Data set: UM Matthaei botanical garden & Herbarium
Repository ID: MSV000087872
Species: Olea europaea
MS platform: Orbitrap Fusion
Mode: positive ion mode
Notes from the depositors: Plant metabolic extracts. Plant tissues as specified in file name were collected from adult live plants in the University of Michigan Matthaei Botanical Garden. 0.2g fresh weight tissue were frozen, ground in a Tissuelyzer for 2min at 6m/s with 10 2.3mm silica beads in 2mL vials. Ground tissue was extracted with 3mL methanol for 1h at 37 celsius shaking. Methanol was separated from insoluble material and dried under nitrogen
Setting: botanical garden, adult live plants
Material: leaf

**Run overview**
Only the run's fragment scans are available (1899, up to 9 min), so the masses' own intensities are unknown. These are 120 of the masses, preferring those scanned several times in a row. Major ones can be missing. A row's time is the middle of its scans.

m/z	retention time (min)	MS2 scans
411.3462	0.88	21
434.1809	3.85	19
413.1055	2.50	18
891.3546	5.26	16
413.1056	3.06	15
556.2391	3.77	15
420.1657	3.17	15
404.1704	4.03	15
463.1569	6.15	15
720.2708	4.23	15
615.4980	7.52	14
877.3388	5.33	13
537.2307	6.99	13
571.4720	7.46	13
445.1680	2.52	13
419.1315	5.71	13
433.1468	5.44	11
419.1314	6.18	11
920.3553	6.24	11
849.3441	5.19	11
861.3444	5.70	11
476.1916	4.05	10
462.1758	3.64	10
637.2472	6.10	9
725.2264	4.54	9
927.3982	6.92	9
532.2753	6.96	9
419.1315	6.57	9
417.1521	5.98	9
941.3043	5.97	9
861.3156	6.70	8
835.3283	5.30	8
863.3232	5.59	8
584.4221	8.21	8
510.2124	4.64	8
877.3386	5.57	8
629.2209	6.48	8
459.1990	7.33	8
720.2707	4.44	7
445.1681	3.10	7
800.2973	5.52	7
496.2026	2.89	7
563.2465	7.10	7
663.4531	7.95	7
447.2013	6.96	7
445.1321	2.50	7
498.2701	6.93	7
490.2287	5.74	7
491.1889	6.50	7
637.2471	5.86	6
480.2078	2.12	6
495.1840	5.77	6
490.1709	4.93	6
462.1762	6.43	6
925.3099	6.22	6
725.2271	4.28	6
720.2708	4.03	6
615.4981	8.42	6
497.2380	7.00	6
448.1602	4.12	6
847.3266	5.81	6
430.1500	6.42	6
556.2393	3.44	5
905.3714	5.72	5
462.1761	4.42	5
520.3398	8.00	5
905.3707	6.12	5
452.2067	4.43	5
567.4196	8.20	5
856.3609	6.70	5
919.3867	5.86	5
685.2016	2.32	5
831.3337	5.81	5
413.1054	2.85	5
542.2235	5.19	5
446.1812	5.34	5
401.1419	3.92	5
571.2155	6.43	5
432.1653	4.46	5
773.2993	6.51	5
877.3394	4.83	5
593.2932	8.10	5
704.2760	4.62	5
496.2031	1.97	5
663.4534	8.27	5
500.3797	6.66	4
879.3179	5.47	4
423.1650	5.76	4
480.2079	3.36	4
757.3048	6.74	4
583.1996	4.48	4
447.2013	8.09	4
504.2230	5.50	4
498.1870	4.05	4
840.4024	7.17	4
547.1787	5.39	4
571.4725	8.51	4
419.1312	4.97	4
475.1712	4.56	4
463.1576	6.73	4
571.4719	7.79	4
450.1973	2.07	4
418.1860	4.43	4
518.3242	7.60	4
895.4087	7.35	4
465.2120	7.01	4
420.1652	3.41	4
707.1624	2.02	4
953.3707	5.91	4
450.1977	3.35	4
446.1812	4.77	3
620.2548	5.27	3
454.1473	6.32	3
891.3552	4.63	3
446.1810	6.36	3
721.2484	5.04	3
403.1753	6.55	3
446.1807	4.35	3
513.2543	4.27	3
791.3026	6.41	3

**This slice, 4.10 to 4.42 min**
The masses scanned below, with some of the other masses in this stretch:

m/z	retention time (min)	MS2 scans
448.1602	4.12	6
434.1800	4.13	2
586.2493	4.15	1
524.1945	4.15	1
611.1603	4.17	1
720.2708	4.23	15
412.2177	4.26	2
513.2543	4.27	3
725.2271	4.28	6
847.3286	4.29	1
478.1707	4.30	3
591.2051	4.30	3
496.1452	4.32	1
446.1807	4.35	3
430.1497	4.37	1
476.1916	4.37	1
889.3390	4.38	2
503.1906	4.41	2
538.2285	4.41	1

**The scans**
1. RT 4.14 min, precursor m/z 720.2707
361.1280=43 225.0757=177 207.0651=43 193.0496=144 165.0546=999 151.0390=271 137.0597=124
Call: Formula C31H42O18, ion [M+NH4]+. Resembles Neonuezhenide (CC=C1C(OC2OC(CO)C(O)C(O)C2O)OC=C(C(=O)OC)C1CC(=O)OCC1OC(OCCc2ccc(O)c(O)c2)C(O)C(O)C1O) but not peak for peak; possibly an isomer.
Assigned peaks:
  225.0757 C11H13O5+
  207.0651 C11H11O4+
  193.0496 C10H9O4+
  165.0546 C9H9O3+
  151.0390 C8H7O3+

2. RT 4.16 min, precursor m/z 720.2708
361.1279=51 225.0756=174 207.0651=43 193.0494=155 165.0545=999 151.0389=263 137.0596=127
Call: Tentative: Neonuezhenide (C31H42O18, [M+NH4]+), CC=C1C(OC2OC(CO)C(O)C(O)C2O)OC=C(C(=O)OC)C1CC(=O)OCC1OC(OCCc2ccc(O)c(O)c2)C(O)C(O)C1O, or a close isomer. Class: Lipids and lipid-like molecules > Saccharolipids.
Assigned peaks:
  225.0756 C11H13O5+
  207.0651 C11H11O4+
  193.0494 C10H9O4+
  165.0545 C9H9O3+
  151.0389 C8H7O3+

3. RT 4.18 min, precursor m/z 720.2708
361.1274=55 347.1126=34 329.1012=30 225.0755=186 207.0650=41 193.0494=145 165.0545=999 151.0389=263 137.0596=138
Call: Formula C31H42O18, ion [M+NH4]+. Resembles Neonuezhenide (CC=C1C(OC2OC(CO)C(O)C(O)C2O)OC=C(C(=O)OC)C1CC(=O)OCC1OC(OCCc2ccc(O)c(O)c2)C(O)C(O)C1O) but not peak for peak; possibly an isomer.
Assigned peaks:
  225.0755 C11H13O5+
  207.0650 C11H11O4+
  193.0494 C10H9O4+
  165.0545 C9H9O3+
  151.0389 C8H7O3+

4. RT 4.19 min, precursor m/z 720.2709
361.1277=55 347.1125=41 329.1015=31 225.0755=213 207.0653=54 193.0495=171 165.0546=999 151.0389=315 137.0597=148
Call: Likely formula C31H42O18 ([M+NH4]+, ion C31H46NO18+).
Assigned peaks:
  361.1277 C19H21O7+
  347.1125 C18H19O7+
  225.0755 C11H13O5+
  207.0653 C11H11O4+
  193.0495 C10H9O4+
  165.0546 C9H9O3+
  151.0389 C8H7O3+
Possible structures for C31H42O18 [M+NH4]+ (probability):
  CC=C1C(OC2OC(CO)C(O)C(O)C2O)OC=C(C(=O)OC)C1CC(=O)OCCc1ccc(O)c(OC2OC(CO)C(O)C(O)C2O)c1 0.15
  CC=C1C(OC2OC(CO)C(O)C(O)C2O)OC=C(C(=O)OC)C1CC(=O)OCCc1ccc(OC2OC(CO)C(O)C(O)C2O)c(O)c1 0.08
  Neonuezhenide, CC=C1C(OC2OC(CO)C(O)C(O)C2O)OC=C(C(=O)OC)C1CC(=O)OCC1OC(OCCc2ccc(O)c(O)c2)C(O)C(O)C1O 0.04
  not listed 0.73

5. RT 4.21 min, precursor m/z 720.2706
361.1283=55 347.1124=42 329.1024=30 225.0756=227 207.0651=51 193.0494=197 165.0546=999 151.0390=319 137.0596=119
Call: C31H42O18, [M+NH4]+: Neonuezhenide or an isomer (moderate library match). CC=C1C(OC2OC(CO)C(O)C(O)C2O)OC=C(C(=O)OC)C1CC(=O)OCC1OC(OCCc2ccc(O)c(O)c2)C(O)C(O)C1O. Compound class: Lipids and lipid-like molecules / Saccharolipids.
Assigned peaks:
  225.0756 C11H13O5+
  207.0651 C11H11O4+
  193.0494 C10H9O4+
  165.0546 C9H9O3+
  151.0390 C8H7O3+

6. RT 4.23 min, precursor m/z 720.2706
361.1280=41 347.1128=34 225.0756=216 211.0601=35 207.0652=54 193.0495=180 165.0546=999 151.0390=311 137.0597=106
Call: [M+NH4]+ of C31H42O18. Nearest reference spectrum Neonuezhenide, CC=C1C(OC2OC(CO)C(O)C(O)C2O)OC=C(C(=O)OC)C1CC(=O)OCC1OC(OCCc2ccc(O)c(O)c2)C(O)C(O)C1O; the fit is partial, so an isomer is as likely.
Assigned peaks:
  225.0756 C11H13O5+
  211.0601 C10H11O5+
  207.0652 C11H11O4+
  193.0495 C10H9O4+
  165.0546 C9H9O3+
  151.0390 C8H7O3+

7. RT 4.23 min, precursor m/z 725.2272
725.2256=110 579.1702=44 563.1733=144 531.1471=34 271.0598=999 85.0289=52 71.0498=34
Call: Appears at about the same time as scan 1, and together they fit one molecule, C31H42O18, as [M+NH4]+ there and [M+Na]+ here. From this scan alone: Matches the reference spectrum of Ligustroflavone. Formula C33H40O18, ion [M+H]+, structure CC1OC(OCC2OC(Oc3cc(O)c4c(=O)cc(-c5ccc(O)cc5)oc4c3)C(OC3OC(C)C(O)C(O)C3O)C(O)C2O)C(O)C(O)C1O. A positional isomer or stereoisomer could give the same spectrum. Belongs to Phenylpropanoids and polyketides / Flavonoids.
Assigned peaks:
  725.2256 C33H41O18+ precursor
  579.1702 C27H31O14+
  271.0598 C15H11O5+
  85.0289 C4H5O2+
  71.0498 C4H7O+

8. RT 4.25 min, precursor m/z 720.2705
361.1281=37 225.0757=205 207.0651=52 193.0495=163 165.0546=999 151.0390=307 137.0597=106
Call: [M+NH4]+ of C31H42O18. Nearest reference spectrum Neonuezhenide, CC=C1C(OC2OC(CO)C(O)C(O)C2O)OC=C(C(=O)OC)C1CC(=O)OCC1OC(OCCc2ccc(O)c(O)c2)C(O)C(O)C1O; the fit is partial, so an isomer is as likely.
Assigned peaks:
  225.0757 C11H13O5+
  207.0651 C11H11O4+
  193.0495 C10H9O4+
  165.0546 C9H9O3+
  151.0390 C8H7O3+

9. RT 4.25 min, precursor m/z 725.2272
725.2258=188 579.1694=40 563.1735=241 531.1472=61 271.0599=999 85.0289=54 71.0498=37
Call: Elutes with scan 1, and together they fit one molecule, C31H42O18, as [M+NH4]+ there and [M+Na]+ here. Without that clue: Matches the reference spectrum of Ligustroflavone. Formula C33H40O18, ion [M+H]+, structure CC1OC(OCC2OC(Oc3cc(O)c4c(=O)cc(-c5ccc(O)cc5)oc4c3)C(OC3OC(C)C(O)C(O)C3O)C(O)C2O)C(O)C(O)C1O. Isomers are not excluded.
Assigned peaks:
  725.2258 C33H41O18+ precursor
  579.1694 C27H31O14+
  271.0599 C15H11O5+
  85.0289 C4H5O2+
  71.0498 C4H7O+

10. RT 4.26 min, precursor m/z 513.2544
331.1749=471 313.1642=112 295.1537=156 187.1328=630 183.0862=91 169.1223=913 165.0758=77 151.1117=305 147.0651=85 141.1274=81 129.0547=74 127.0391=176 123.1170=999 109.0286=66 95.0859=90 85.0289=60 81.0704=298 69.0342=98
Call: Likely formula C22H40O13 ([M+H]+, ion C22H41O13+).
Assigned peaks:
  331.1749 C16H27O7+
  187.1328 C10H19O3+
  183.0862 C6H15O6+
  169.1223 C10H17O2+
  165.0758 C6H13O5+
  151.1117 C10H15O+
  147.0651 C6H11O4+
  141.1274 C9H17O+
  129.0547 C6H9O3+
  127.0391 C6H7O3+
  123.1170 C9H15+
  109.0286 C6H5O2+
  95.0859 C7H11+
  85.0289 C4H5O2+
  81.0704 C6H9+
  69.0342 C4H5O+

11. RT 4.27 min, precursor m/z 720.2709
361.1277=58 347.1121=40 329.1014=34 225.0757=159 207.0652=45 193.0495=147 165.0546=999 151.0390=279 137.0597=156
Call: Likely formula C31H42O18 ([M+NH4]+, ion C31H46NO18+). Class: Prenol lipids.
Assigned peaks:
  361.1277 C19H21O7+
  347.1121 C18H19O7+
  225.0757 C11H13O5+
  207.0652 C11H11O4+
  193.0495 C10H9O4+
  165.0546 C9H9O3+
  151.0390 C8H7O3+
Possible structures for C31H42O18 [M+NH4]+ (probability):
  CC=C1C(OC2OC(CO)C(O)C(O)C2O)OC=C(C(=O)OC)C1CC(=O)OCCc1ccc(O)c(OC2OC(CO)C(O)C(O)C2O)c1 0.15
  CC=C1C(OC2OC(CO)C(O)C(O)C2O)OC=C(C(=O)OC)C1CC(=O)OCCc1ccc(OC2OC(CO)C(O)C(O)C2O)c(O)c1 0.08
  Neonuezhenide, CC=C1C(OC2OC(CO)C(O)C(O)C2O)OC=C(C(=O)OC)C1CC(=O)OCC1OC(OCCc2ccc(O)c(O)c2)C(O)C(O)C1O 0.04
  not listed 0.73

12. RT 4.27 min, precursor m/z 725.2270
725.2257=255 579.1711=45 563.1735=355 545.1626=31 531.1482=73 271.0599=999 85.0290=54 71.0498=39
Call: Comes out with scan 1, and the two masses fit one molecule, C31H42O18, as [M+NH4]+ there and [M+Na]+ here. Without that clue: [M+H]+ of C33H40O18: Ligustroflavone, CC1OC(OCC2OC(Oc3cc(O)c4c(=O)cc(-c5ccc(O)cc5)oc4c3)C(OC3OC(C)C(O)C(O)C3O)C(O)C2O)C(O)C(O)C1O, or an isomer much like it.
Assigned peaks:
  725.2257 C33H41O18+ precursor
  579.1711 C27H31O14+
  531.1482 C26H27O12+
  271.0599 C15H11O5+
  85.0290 C4H5O2+
Possible structures for C33H40O18 [M+H]+ (probability):
  Ligustroflavone, CC1OC(OCC2OC(Oc3cc(O)c4c(=O)cc(-c5ccc(O)cc5)oc4c3)C(OC3OC(C)C(O)C(O)C3O)C(O)C2O)C(O)C(O)C1O 0.24
  not listed 0.76

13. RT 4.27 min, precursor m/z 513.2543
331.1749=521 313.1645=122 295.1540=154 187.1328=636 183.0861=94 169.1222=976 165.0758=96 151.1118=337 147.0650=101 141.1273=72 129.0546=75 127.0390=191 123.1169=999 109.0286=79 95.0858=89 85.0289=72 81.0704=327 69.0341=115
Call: Likely formula C22H40O13 ([M+H]+, ion C22H41O13+).
Assigned peaks:
  331.1749 C16H27O7+
  187.1328 C10H19O3+
  183.0861 C6H15O6+
  169.1222 C10H17O2+
  165.0758 C6H13O5+
  151.1118 C10H15O+
  147.0650 C6H11O4+
  141.1273 C9H17O+
  129.0546 C6H9O3+
  127.0390 C6H7O3+
  123.1169 C9H15+
  109.0286 C6H5O2+
  95.0858 C7H11+
  85.0289 C4H5O2+
  81.0704 C6H9+
  69.0341 C4H5O+

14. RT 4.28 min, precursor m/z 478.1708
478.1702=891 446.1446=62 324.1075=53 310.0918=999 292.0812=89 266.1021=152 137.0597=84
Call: Precursor ion composition C23H28NO10+; no structure assigned.
Assigned peaks:
  478.1702 C23H28NO10+ precursor
  446.1446 C22H24NO9+ (loss of CH4O)
  324.1075 C15H18NO7+
  310.0918 C14H16NO7+
  292.0812 C14H14NO6+
  266.1021 C13H16NO5+

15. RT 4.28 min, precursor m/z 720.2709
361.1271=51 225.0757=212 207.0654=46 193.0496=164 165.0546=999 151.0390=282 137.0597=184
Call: Level 3: C31H42O18 | [M+NH4]+ | Neonuezhenide or isomer | CC=C1C(OC2OC(CO)C(O)C(O)C2O)OC=C(C(=O)OC)C1CC(=O)OCC1OC(OCCc2ccc(O)c(O)c2)C(O)C(O)C1O.
Assigned peaks:
  225.0757 C11H13O5+
  207.0654 C11H11O4+
  193.0496 C10H9O4+
  165.0546 C9H9O3+
  151.0390 C8H7O3+

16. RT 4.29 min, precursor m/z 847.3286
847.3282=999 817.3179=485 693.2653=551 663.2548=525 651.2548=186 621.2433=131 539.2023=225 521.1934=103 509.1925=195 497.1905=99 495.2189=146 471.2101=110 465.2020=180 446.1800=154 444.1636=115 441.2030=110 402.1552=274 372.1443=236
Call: Neutral losses: CH2O to 817.3179.

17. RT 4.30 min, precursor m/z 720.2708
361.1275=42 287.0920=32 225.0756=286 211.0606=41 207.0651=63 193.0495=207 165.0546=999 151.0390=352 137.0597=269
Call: Tentative: Neonuezhenide (C31H42O18, [M+NH4]+), CC=C1C(OC2OC(CO)C(O)C(O)C2O)OC=C(C(=O)OC)C1CC(=O)OCC1OC(OCCc2ccc(O)c(O)c2)C(O)C(O)C1O, or a close isomer.
Assigned peaks:
  225.0756 C11H13O5+
  211.0606 C10H11O5+
  207.0651 C11H11O4+
  193.0495 C10H9O4+
  165.0546 C9H9O3+
  151.0390 C8H7O3+

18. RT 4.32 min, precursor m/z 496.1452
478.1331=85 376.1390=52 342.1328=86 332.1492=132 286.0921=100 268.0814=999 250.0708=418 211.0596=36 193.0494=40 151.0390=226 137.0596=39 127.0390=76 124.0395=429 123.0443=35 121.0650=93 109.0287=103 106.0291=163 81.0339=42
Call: The ion is C22H26NO12+.
Assigned peaks:
  478.1331 C22H24NO11+ (loss of H2O)
  376.1390 C19H22NO7+
  342.1328 C19H20NO5+
  332.1492 C18H22NO5+
  286.0921 C12H16NO7+
  268.0814 C12H14NO6+
  250.0708 C12H12NO5+
  193.0494 C10H9O4+
  151.0390 C8H7O3+
  127.0390 C6H7O3+
  124.0395 C6H6NO2+
  121.0650 C8H9O+
  109.0287 C6H5O2+
  106.0291 C6H4NO+
  81.0339 C5H5O+

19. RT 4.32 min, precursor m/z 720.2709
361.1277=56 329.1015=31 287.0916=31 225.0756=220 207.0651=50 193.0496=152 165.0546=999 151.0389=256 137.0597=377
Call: Likely formula C31H42O18 ([M+NH4]+, ion C31H46NO18+). Class: Prenol lipids.
Assigned peaks:
  361.1277 C19H21O7+
  225.0756 C11H13O5+
  207.0651 C11H11O4+
  193.0496 C10H9O4+
  165.0546 C9H9O3+
  151.0389 C8H7O3+
Possible structures for C31H42O18 [M+NH4]+ (probability):
  CC=C1C(OC2OC(CO)C(O)C(O)C2O)OC=C(C(=O)OC)C1CC(=O)OCCc1ccc(O)c(OC2OC(CO)C(O)C(O)C2O)c1 0.15
  CC=C1C(OC2OC(CO)C(O)C(O)C2O)OC=C(C(=O)OC)C1CC(=O)OCCc1ccc(OC2OC(CO)C(O)C(O)C2O)c(O)c1 0.08
  Neonuezhenide, CC=C1C(OC2OC(CO)C(O)C(O)C2O)OC=C(C(=O)OC)C1CC(=O)OCC1OC(OCCc2ccc(O)c(O)c2)C(O)C(O)C1O 0.04
  not listed 0.73

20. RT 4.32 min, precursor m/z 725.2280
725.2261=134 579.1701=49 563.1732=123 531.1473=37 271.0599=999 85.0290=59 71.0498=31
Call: Appears at about the same time as scan 1, and together they fit one molecule, C31H42O18, as [M+NH4]+ there and [M+Na]+ here. Going by this scan only: C33H40O18, seen as [M+H]+. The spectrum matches Ligustroflavone, CC1OC(OCC2OC(Oc3cc(O)c4c(=O)cc(-c5ccc(O)cc5)oc4c3)C(OC3OC(C)C(O)C(O)C3O)C(O)C2O)C(O)C(O)C1O (MSI level 2). Stereochemistry is not determined. Compound class: Flavonoids.
Assigned peaks:
  725.2261 C33H41O18+ precursor
  579.1701 C27H31O14+
  271.0599 C15H11O5+
  85.0290 C4H5O2+
  71.0498 C4H7O+

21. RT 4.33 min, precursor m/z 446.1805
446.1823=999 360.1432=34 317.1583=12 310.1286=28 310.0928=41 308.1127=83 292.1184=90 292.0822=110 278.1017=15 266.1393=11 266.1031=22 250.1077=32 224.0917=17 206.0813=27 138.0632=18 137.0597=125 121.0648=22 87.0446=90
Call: The ion is C23H28NO8+. A better scan would help confirm this.
Assigned peaks:
  446.1823 C23H28NO8+ precursor
  360.1432 C19H22NO6+ (loss of C4H6O2)
  310.1286 C15H20NO6+
  310.0928 C14H16NO7+
  308.1127 C15H18NO6+
  292.1184 C15H18NO5+
  292.0822 C14H14NO6+
  278.1017 C14H16NO5+
  266.1393 C14H20NO4+
  266.1031 C13H16NO5+
  250.1077 C13H16NO4+
  224.0917 C11H14NO4+
  206.0813 C11H12NO3+
  121.0648 C8H9O+
  87.0446 C4H7O2+

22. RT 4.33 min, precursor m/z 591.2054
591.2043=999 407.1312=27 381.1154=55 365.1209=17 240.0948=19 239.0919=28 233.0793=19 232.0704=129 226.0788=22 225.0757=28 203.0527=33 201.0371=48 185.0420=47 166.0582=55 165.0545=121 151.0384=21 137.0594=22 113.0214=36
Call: Ion formula probably C27H36NaO13+.
Assigned peaks:
  591.2043 C27H36NaO13+ precursor
  407.1312 C18H24NaO9+
  381.1154 C16H22NaO9+
  365.1209 C16H22NaO8+
  239.0919 C12H15O5+
  233.0793 C11H14NaO4+
  232.0704 C11H13NaO4+•
  225.0757 C11H13O5+
  203.0527 C6H12NaO6+
  201.0371 C6H10NaO6+
  185.0420 C6H10NaO5+
  165.0545 C9H9O3+
  151.0384 C8H7O3+
  113.0214 C3H6NaO3+

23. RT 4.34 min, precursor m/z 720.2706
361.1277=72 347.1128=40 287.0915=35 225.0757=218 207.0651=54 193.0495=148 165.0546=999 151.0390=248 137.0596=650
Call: Likely formula C31H42O18 ([M+NH4]+, ion C31H46NO18+). Class: Prenol lipids.
Assigned peaks:
  361.1277 C19H21O7+
  225.0757 C11H13O5+
  207.0651 C11H11O4+
  193.0495 C10H9O4+
  165.0546 C9H9O3+
  151.0390 C8H7O3+
Possible structures for C31H42O18 [M+NH4]+ (probability):
  CC=C1C(OC2OC(CO)C(O)C(O)C2O)OC=C(C(=O)OC)C1CC(=O)OCCc1ccc(O)c(OC2OC(CO)C(O)C(O)C2O)c1 0.15
  CC=C1C(OC2OC(CO)C(O)C(O)C2O)OC=C(C(=O)OC)C1CC(=O)OCCc1ccc(OC2OC(CO)C(O)C(O)C2O)c(O)c1 0.08
  Neonuezhenide, CC=C1C(OC2OC(CO)C(O)C(O)C2O)OC=C(C(=O)OC)C1CC(=O)OCC1OC(OCCc2ccc(O)c(O)c2)C(O)C(O)C1O 0.04
  not listed 0.73

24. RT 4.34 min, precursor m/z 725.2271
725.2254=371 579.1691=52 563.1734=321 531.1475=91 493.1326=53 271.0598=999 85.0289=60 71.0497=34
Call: This mass peaks at the same time as that of scan 1, and the two masses fit one molecule, C31H42O18, as [M+NH4]+ there and [M+Na]+ here. From this scan alone: [M+H]+ of C33H40O18: Ligustroflavone, CC1OC(OCC2OC(Oc3cc(O)c4c(=O)cc(-c5ccc(O)cc5)oc4c3)C(OC3OC(C)C(O)C(O)C3O)C(O)C2O)C(O)C(O)C1O, or an isomer much like it. Class: Flavonoids.
Assigned peaks:
  725.2254 C33H41O18+ precursor
  579.1691 C27H31O14+
  493.1326 C23H25O12+
  271.0598 C15H11O5+
  85.0289 C4H5O2+
Possible structures for C33H40O18 [M+H]+ (probability):
  Ligustroflavone, CC1OC(OCC2OC(Oc3cc(O)c4c(=O)cc(-c5ccc(O)cc5)oc4c3)C(OC3OC(C)C(O)C(O)C3O)C(O)C2O)C(O)C(O)C1O 0.24
  not listed 0.76

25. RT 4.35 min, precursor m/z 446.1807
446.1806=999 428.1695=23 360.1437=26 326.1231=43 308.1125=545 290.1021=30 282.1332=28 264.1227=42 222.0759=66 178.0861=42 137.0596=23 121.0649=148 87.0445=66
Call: The ion is C23H28NO8+.
Assigned peaks:
  446.1806 C23H28NO8+ precursor
  428.1695 C23H26NO7+ (loss of H2O)
  360.1437 C19H22NO6+ (loss of C4H6O2)
  326.1231 C15H20NO7+
  308.1125 C15H18NO6+
  290.1021 C15H16NO5+
  282.1332 C14H20NO5+
  264.1227 C14H18NO4+
  222.0759 C11H12NO4+
  178.0861 C10H12NO2+
  121.0649 C8H9O+
  87.0445 C4H7O2+

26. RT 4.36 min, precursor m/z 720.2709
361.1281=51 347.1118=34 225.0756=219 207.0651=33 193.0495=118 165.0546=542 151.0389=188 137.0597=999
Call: Likely formula C31H42O18 ([M+NH4]+, ion C31H46NO18+). Class: Prenol lipids.
Assigned peaks:
  361.1281 C19H21O7+
  225.0756 C11H13O5+
  193.0495 C10H9O4+
  165.0546 C9H9O3+
  151.0389 C8H7O3+
Possible structures for C31H42O18 [M+NH4]+ (probability):
  CC=C1C(OC2OC(CO)C(O)C(O)C2O)OC=C(C(=O)OC)C1CC(=O)OCCc1ccc(O)c(OC2OC(CO)C(O)C(O)C2O)c1 0.15
  CC=C1C(OC2OC(CO)C(O)C(O)C2O)OC=C(C(=O)OC)C1CC(=O)OCCc1ccc(OC2OC(CO)C(O)C(O)C2O)c(O)c1 0.08
  Neonuezhenide, CC=C1C(OC2OC(CO)C(O)C(O)C2O)OC=C(C(=O)OC)C1CC(=O)OCC1OC(OCCc2ccc(O)c(O)c2)C(O)C(O)C1O 0.04
  not listed 0.73

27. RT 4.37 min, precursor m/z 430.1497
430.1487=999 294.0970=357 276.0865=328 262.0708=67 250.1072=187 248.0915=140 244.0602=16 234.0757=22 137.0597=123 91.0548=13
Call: Ion formula probably C22H24NO8+.
Assigned peaks:
  430.1487 C22H24NO8+ precursor
  294.0970 C14H16NO6+
  276.0865 C14H14NO5+
  262.0708 C13H12NO5+
  250.1072 C13H16NO4+
  248.0915 C13H14NO4+
  244.0602 C13H10NO4+
  234.0757 C12H12NO4+

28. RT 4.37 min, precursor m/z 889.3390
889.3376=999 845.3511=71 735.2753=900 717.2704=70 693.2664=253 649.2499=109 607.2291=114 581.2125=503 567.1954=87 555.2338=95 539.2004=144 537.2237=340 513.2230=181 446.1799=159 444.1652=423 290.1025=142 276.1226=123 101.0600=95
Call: By mass alone: 101.0600 C5H9O2+.

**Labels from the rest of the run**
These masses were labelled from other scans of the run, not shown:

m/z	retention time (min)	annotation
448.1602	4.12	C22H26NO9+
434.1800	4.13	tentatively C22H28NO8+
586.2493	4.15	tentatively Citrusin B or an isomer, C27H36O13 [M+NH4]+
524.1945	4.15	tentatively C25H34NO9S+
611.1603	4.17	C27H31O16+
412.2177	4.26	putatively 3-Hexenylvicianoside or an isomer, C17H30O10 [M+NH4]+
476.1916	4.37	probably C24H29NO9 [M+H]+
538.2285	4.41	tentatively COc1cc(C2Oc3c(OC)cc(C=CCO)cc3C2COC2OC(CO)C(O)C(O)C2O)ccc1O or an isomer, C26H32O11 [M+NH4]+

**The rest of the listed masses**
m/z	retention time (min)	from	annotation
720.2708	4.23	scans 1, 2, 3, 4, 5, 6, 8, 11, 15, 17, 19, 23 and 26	tentatively Neonuezhenide or an isomer, C31H42O18 [M+NH4]+
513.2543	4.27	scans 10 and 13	probably C22H40O13 [M+H]+
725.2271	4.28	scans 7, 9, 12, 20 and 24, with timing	putatively Ligustroflavone or an isomer, C33H40O18 [M+H]+, though it may just be [M+Na]+ of the molecule that gives 720.2708 (tentatively Neonuezhenide or an isomer)
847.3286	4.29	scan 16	unknown
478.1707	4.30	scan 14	C23H28NO10+
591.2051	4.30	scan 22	tentatively C27H36NaO13+
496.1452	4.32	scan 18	C22H26NO12+
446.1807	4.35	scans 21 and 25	probably C23H28NO8+
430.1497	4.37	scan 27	tentatively C22H24NO8+
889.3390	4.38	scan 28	unknown
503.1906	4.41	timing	probably [M+H-H2O]+ of the molecule that gives 538.2285 (C26H32O11)

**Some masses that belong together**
- At 4.41 min, 2 masses probably come from one molecule, tentatively COc1cc(C2Oc3c(OC)cc(C=CCO)cc3C2COC2OC(CO)C(O)C(O)C2O)ccc1O or an isomer (C26H32O11): 538.2285 [M+NH4]+ and 503.1906 [M+H-H2O]+.